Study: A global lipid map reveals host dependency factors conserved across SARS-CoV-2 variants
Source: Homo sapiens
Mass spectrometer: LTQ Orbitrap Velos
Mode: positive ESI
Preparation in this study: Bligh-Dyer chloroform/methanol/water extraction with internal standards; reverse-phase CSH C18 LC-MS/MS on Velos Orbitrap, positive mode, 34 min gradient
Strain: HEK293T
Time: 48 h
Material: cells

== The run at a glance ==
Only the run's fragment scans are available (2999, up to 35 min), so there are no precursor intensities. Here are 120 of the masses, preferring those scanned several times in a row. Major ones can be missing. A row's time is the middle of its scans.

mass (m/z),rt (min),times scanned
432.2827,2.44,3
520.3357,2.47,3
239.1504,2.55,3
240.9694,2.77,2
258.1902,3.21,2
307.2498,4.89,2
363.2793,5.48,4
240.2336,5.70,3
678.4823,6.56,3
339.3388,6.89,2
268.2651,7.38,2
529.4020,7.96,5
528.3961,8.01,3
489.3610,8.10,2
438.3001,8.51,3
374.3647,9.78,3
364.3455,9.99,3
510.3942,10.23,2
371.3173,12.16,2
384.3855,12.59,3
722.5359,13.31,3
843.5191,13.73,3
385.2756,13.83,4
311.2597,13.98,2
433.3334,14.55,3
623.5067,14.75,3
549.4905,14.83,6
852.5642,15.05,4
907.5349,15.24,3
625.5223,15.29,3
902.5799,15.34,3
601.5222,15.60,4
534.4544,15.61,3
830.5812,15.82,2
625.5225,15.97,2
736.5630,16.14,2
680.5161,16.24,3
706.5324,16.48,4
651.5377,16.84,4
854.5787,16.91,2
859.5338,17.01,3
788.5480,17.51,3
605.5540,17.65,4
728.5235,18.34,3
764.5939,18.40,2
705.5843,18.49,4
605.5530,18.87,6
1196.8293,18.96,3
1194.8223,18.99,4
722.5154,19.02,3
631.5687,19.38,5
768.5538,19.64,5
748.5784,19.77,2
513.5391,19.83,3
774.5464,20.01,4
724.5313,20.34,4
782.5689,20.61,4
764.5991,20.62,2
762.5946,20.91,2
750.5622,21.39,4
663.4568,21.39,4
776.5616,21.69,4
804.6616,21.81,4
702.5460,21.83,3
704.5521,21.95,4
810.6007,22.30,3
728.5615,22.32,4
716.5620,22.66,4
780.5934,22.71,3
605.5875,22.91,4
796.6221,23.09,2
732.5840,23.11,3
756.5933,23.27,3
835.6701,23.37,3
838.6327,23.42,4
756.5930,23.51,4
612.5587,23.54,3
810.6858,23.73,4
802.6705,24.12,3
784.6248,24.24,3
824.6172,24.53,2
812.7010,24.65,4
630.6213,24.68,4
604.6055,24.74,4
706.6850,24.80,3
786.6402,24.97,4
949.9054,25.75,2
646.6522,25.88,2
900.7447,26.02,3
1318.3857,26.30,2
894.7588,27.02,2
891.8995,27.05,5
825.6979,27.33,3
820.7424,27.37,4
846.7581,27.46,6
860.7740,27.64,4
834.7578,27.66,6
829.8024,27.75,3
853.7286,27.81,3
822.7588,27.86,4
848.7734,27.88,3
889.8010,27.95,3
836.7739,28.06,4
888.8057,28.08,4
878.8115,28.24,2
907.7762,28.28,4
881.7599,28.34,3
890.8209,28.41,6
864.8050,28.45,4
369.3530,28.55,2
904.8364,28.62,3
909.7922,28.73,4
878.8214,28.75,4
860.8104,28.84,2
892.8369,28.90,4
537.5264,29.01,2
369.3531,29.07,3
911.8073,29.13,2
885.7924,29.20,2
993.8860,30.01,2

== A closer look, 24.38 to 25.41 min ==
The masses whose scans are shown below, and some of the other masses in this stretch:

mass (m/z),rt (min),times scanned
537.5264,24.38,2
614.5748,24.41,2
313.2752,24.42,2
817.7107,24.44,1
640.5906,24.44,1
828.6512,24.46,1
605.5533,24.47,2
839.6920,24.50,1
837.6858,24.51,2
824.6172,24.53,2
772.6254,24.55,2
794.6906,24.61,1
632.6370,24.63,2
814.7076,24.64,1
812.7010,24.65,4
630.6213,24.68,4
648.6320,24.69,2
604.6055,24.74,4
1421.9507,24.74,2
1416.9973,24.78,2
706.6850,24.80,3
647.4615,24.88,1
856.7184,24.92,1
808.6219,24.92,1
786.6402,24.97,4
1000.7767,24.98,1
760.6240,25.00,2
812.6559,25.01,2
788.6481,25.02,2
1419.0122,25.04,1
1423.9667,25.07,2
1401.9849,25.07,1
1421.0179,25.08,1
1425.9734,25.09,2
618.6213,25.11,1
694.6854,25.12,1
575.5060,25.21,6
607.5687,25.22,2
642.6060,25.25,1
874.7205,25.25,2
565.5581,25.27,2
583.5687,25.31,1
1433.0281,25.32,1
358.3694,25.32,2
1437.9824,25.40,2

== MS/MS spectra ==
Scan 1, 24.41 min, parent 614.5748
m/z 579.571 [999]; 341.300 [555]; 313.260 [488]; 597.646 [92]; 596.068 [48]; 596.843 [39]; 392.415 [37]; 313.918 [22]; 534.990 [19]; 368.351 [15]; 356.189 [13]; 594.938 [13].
Best ion formula, uncertain: C37H76NO5+. This scan alone may not settle the call. Much of the strong signal is not assigned to this ion.

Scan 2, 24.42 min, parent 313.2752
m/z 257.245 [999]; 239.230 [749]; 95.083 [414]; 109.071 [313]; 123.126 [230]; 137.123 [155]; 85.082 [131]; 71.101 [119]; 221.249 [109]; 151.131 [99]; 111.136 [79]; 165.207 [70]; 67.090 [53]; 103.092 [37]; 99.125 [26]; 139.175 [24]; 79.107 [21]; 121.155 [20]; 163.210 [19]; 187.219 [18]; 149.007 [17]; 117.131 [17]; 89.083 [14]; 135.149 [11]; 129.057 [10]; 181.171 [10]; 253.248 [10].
The ion is C19H37O3+. This scan alone may not settle the call. Much of the strong signal is not assigned to this ion.

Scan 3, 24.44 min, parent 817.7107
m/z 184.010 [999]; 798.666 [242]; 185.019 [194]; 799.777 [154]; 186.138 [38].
Best ion formula, uncertain: C47H96N2O6P+. What was isolated is the M+2 isotope of that ion.

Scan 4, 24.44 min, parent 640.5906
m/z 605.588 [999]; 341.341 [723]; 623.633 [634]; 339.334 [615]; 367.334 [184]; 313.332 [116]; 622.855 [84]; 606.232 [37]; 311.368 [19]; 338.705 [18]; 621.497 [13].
The ion is C39H78NO5+. This scan alone may not settle the call. Much of the strong signal is not assigned to this ion.

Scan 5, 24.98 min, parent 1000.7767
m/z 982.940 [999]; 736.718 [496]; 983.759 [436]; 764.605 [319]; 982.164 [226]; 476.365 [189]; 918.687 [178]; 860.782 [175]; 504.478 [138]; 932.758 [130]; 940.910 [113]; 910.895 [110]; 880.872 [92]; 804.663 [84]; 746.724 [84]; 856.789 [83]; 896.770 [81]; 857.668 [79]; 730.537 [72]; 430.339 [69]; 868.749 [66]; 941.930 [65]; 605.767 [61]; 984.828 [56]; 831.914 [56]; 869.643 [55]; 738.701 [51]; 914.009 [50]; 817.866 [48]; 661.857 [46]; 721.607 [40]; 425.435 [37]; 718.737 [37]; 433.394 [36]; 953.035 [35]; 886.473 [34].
Best ion formula, uncertain: C60H107NO8P+. This scan alone may not settle the call.

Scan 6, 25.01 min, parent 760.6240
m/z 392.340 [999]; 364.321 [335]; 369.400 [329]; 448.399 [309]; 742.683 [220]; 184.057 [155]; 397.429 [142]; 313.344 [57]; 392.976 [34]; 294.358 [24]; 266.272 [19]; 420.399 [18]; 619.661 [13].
The ion is C43H87NO7P+. This scan alone may not settle the call.

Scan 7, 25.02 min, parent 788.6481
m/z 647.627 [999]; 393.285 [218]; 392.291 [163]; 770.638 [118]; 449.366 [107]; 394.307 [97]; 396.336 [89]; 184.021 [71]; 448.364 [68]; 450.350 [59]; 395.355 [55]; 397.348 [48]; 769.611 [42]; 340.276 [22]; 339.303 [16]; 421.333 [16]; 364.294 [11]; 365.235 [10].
Best ion formula, uncertain: C45H89NO7P+. What was isolated is the M+2 isotope of that ion.

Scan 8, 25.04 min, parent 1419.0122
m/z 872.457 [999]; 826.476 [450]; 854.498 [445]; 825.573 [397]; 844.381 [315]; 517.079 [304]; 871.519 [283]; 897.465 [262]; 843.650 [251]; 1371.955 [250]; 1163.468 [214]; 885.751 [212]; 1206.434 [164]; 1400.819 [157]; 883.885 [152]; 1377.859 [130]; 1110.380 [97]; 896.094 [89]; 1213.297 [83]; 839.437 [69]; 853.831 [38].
Best ion formula, uncertain: C77H146NO17P2+. Much of the strong signal is not assigned to this ion.

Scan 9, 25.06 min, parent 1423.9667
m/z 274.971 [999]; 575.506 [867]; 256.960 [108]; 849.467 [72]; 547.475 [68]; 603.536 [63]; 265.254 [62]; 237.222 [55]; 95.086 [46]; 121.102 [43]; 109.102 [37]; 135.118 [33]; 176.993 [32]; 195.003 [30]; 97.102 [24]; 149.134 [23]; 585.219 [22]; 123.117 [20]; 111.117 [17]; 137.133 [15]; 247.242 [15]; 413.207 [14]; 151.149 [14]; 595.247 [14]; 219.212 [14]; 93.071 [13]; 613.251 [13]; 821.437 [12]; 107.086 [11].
Tentatively the lipid CL 68:4 (C77H142O17P2, [M+Na]+).
Fragment ions:
  274.971 C3H10NaO9P2+
  265.254 C18H33O+
  256.960 C3H8NaO8P2+
  237.222 C16H29O+
  121.102 C9H13+
  95.086 C7H11+

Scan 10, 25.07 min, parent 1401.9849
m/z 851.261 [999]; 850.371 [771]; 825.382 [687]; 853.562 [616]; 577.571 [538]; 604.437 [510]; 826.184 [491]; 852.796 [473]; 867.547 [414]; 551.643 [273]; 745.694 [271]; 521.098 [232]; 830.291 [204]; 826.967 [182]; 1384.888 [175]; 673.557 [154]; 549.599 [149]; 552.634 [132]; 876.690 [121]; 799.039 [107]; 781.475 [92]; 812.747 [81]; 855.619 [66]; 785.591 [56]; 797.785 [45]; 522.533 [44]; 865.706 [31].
Comes out with scan 9, and together they fit one molecule, C77H142O17P2, as [M+Na]+ there and [M+H]+ here. The ion is then C77H143O17P2+.

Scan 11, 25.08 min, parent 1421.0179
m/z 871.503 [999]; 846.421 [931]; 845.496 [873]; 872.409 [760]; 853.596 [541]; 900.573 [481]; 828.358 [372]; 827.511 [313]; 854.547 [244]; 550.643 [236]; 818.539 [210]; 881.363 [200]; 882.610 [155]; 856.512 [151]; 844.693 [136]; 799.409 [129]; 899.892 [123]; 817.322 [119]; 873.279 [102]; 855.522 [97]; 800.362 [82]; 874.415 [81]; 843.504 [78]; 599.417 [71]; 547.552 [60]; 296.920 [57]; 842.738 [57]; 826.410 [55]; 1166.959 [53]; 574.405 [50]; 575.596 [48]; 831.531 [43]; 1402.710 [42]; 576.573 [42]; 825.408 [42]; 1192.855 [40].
Best ion formula, uncertain: C77H146NO17P2+. What was isolated is the M+2 isotope of that ion.

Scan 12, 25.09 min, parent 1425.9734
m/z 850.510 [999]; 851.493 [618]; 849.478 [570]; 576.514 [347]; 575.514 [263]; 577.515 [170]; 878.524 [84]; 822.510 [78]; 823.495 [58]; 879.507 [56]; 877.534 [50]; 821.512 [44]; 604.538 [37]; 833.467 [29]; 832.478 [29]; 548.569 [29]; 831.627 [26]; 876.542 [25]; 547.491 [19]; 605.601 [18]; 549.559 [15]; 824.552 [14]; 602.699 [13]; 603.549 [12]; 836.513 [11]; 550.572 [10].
Best ion formula, uncertain: C77H142NaO17P2+. What was isolated is the M+2 isotope of that ion.

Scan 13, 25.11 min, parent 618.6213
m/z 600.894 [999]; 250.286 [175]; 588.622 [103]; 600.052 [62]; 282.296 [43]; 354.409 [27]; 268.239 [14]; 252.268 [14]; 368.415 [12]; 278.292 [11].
Best ion formula, uncertain: C41H80NO2+. This scan alone may not settle the call. Much of the strong signal is not assigned to this ion.

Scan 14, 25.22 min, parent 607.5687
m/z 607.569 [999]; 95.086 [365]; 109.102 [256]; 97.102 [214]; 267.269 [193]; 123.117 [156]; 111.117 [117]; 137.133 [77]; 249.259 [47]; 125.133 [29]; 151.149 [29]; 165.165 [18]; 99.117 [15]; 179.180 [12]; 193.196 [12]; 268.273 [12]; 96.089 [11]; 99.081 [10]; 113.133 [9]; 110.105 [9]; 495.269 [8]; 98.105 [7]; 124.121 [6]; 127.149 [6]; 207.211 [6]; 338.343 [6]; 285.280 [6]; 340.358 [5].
The ion is C39H75O4+. Likely class: Glycerolipids.
Fragment ions:
  607.569 C39H75O4+ precursor
  267.269 C18H35O+
  249.259 C18H33+
  165.165 C12H21+
  151.149 C11H19+
  137.133 C10H17+
  125.133 C9H17+
  123.117 C9H15+
  111.117 C8H15+
  109.102 C8H13+
  97.102 C7H13+
  95.086 C7H11+

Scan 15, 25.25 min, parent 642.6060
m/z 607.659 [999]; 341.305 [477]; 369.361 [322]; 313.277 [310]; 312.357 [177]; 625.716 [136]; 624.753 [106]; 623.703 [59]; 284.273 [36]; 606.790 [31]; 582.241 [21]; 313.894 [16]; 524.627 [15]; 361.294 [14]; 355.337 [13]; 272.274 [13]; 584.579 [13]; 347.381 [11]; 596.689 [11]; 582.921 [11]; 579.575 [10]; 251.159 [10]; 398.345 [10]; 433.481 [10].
Best ion formula, uncertain: C39H80NO5+.

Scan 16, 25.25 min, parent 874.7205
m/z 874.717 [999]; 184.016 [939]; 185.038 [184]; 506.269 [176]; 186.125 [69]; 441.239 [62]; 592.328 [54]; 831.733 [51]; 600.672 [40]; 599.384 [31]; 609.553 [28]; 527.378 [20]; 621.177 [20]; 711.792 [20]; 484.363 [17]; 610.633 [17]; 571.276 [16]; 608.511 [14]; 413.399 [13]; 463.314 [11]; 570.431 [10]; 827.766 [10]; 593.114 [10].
Likely the lipid PC 42:1 (C50H98NO8P, [M+H]+). What was isolated is the M+2 isotope of that ion.

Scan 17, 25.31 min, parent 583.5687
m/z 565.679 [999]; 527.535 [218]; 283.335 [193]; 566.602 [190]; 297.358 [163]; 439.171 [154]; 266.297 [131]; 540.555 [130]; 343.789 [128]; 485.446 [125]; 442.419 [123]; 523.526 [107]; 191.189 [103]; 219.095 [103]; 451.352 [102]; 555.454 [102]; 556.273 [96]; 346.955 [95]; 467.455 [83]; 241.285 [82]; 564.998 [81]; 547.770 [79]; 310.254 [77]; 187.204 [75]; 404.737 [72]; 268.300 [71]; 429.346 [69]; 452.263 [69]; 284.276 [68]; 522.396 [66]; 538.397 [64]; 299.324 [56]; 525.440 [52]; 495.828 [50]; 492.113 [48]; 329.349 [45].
The ion is C37H75O4+. This scan alone may not settle the call.

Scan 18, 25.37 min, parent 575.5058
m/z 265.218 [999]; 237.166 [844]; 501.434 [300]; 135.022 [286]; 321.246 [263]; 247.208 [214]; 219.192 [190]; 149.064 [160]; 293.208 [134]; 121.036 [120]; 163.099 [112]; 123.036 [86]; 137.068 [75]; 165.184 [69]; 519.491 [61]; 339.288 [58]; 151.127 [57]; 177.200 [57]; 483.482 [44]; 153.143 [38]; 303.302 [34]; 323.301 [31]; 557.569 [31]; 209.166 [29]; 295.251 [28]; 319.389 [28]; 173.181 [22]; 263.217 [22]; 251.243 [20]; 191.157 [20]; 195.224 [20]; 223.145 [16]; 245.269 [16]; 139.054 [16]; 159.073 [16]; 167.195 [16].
Best ion formula, uncertain: C37H67O4+. Much of the strong signal is not assigned to this ion.

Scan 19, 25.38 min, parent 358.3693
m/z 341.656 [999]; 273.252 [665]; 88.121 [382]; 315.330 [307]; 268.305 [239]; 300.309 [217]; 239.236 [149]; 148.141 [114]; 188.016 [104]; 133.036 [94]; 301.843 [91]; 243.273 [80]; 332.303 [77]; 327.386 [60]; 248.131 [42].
Best ion formula, uncertain: C22H48NO2+. Much of the strong signal is not assigned to this ion.

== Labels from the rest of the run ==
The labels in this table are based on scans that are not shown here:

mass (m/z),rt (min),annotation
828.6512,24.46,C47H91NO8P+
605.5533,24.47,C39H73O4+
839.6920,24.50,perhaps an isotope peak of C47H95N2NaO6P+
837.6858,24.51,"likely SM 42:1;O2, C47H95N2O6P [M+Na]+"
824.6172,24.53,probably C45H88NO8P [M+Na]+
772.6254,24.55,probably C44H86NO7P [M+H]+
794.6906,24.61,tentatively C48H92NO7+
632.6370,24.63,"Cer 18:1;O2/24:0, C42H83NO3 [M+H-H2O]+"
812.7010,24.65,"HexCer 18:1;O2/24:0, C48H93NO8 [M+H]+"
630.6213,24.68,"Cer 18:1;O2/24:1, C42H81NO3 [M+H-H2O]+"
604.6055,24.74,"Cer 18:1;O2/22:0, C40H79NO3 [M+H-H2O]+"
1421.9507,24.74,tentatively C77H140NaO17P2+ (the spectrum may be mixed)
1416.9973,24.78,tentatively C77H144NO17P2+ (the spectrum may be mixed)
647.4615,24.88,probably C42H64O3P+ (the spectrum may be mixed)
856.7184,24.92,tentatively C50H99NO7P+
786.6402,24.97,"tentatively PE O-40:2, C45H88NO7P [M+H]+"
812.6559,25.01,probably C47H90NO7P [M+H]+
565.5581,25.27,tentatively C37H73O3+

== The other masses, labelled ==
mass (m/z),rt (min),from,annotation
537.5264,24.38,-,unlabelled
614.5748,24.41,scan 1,tentatively C37H76NO5+ (the spectrum may be mixed)
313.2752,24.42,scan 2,probably C19H37O3+ (the spectrum may be mixed)
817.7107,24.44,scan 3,perhaps an isotope peak of C47H96N2O6P+
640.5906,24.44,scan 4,probably C39H78NO5+ (the spectrum may be mixed)
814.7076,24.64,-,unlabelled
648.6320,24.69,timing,probably [M+H]+ of the molecule that gives 630.6213 (Cer 18:1;O2/24:1)
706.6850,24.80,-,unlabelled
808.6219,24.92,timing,probably [M+Na]+ of the molecule that gives 786.6402 (tentatively PE O-40:2)
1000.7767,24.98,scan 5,tentatively C60H107NO8P+
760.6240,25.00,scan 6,probably C43H87NO7P+
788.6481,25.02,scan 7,perhaps an isotope peak of C45H89NO7P+
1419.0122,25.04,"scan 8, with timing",probably [M+NH4]+ of the molecule that gives 1423.9667 (tentatively CL 68:4)
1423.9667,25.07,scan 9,"tentatively CL 68:4, C77H142O17P2 [M+Na]+"
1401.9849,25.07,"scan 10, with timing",probably [M+H]+ of the molecule that gives 1423.9667 (tentatively CL 68:4)
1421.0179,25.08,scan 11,perhaps an isotope peak of C77H146NO17P2+
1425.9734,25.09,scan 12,perhaps an isotope peak of C77H142NaO17P2+
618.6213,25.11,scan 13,tentatively C41H80NO2+ (the spectrum may be mixed)
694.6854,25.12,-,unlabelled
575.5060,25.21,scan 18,tentatively C37H67O4+ (the spectrum may be mixed)
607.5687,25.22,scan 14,C39H75O4+
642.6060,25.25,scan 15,tentatively C39H80NO5+
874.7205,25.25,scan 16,perhaps an isotope peak of C50H99NO8P+
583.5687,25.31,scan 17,probably C37H75O4+
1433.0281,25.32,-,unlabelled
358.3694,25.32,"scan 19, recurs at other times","tentatively C22H48NO2+ (the spectrum may be mixed) (perhaps background, or a peak's tail)"
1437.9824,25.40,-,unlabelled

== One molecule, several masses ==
- At 24.68 min, 2 masses probably come from one molecule, Cer 18:1;O2/24:1 (C42H81NO3): 630.6213 [M+H-H2O]+ and 648.6320 [M+H]+.
- At 24.97 min, 2 masses probably come from one molecule, tentatively PE O-40:2 (C45H88NO7P): 786.6402 [M+H]+ and 808.6219 [M+Na]+.
- At 25.07 min, 3 masses probably come from one molecule, tentatively CL 68:4 (C77H142O17P2): 1423.9667 [M+Na]+, 1401.9849 [M+H]+ and 1419.0122 [M+NH4]+.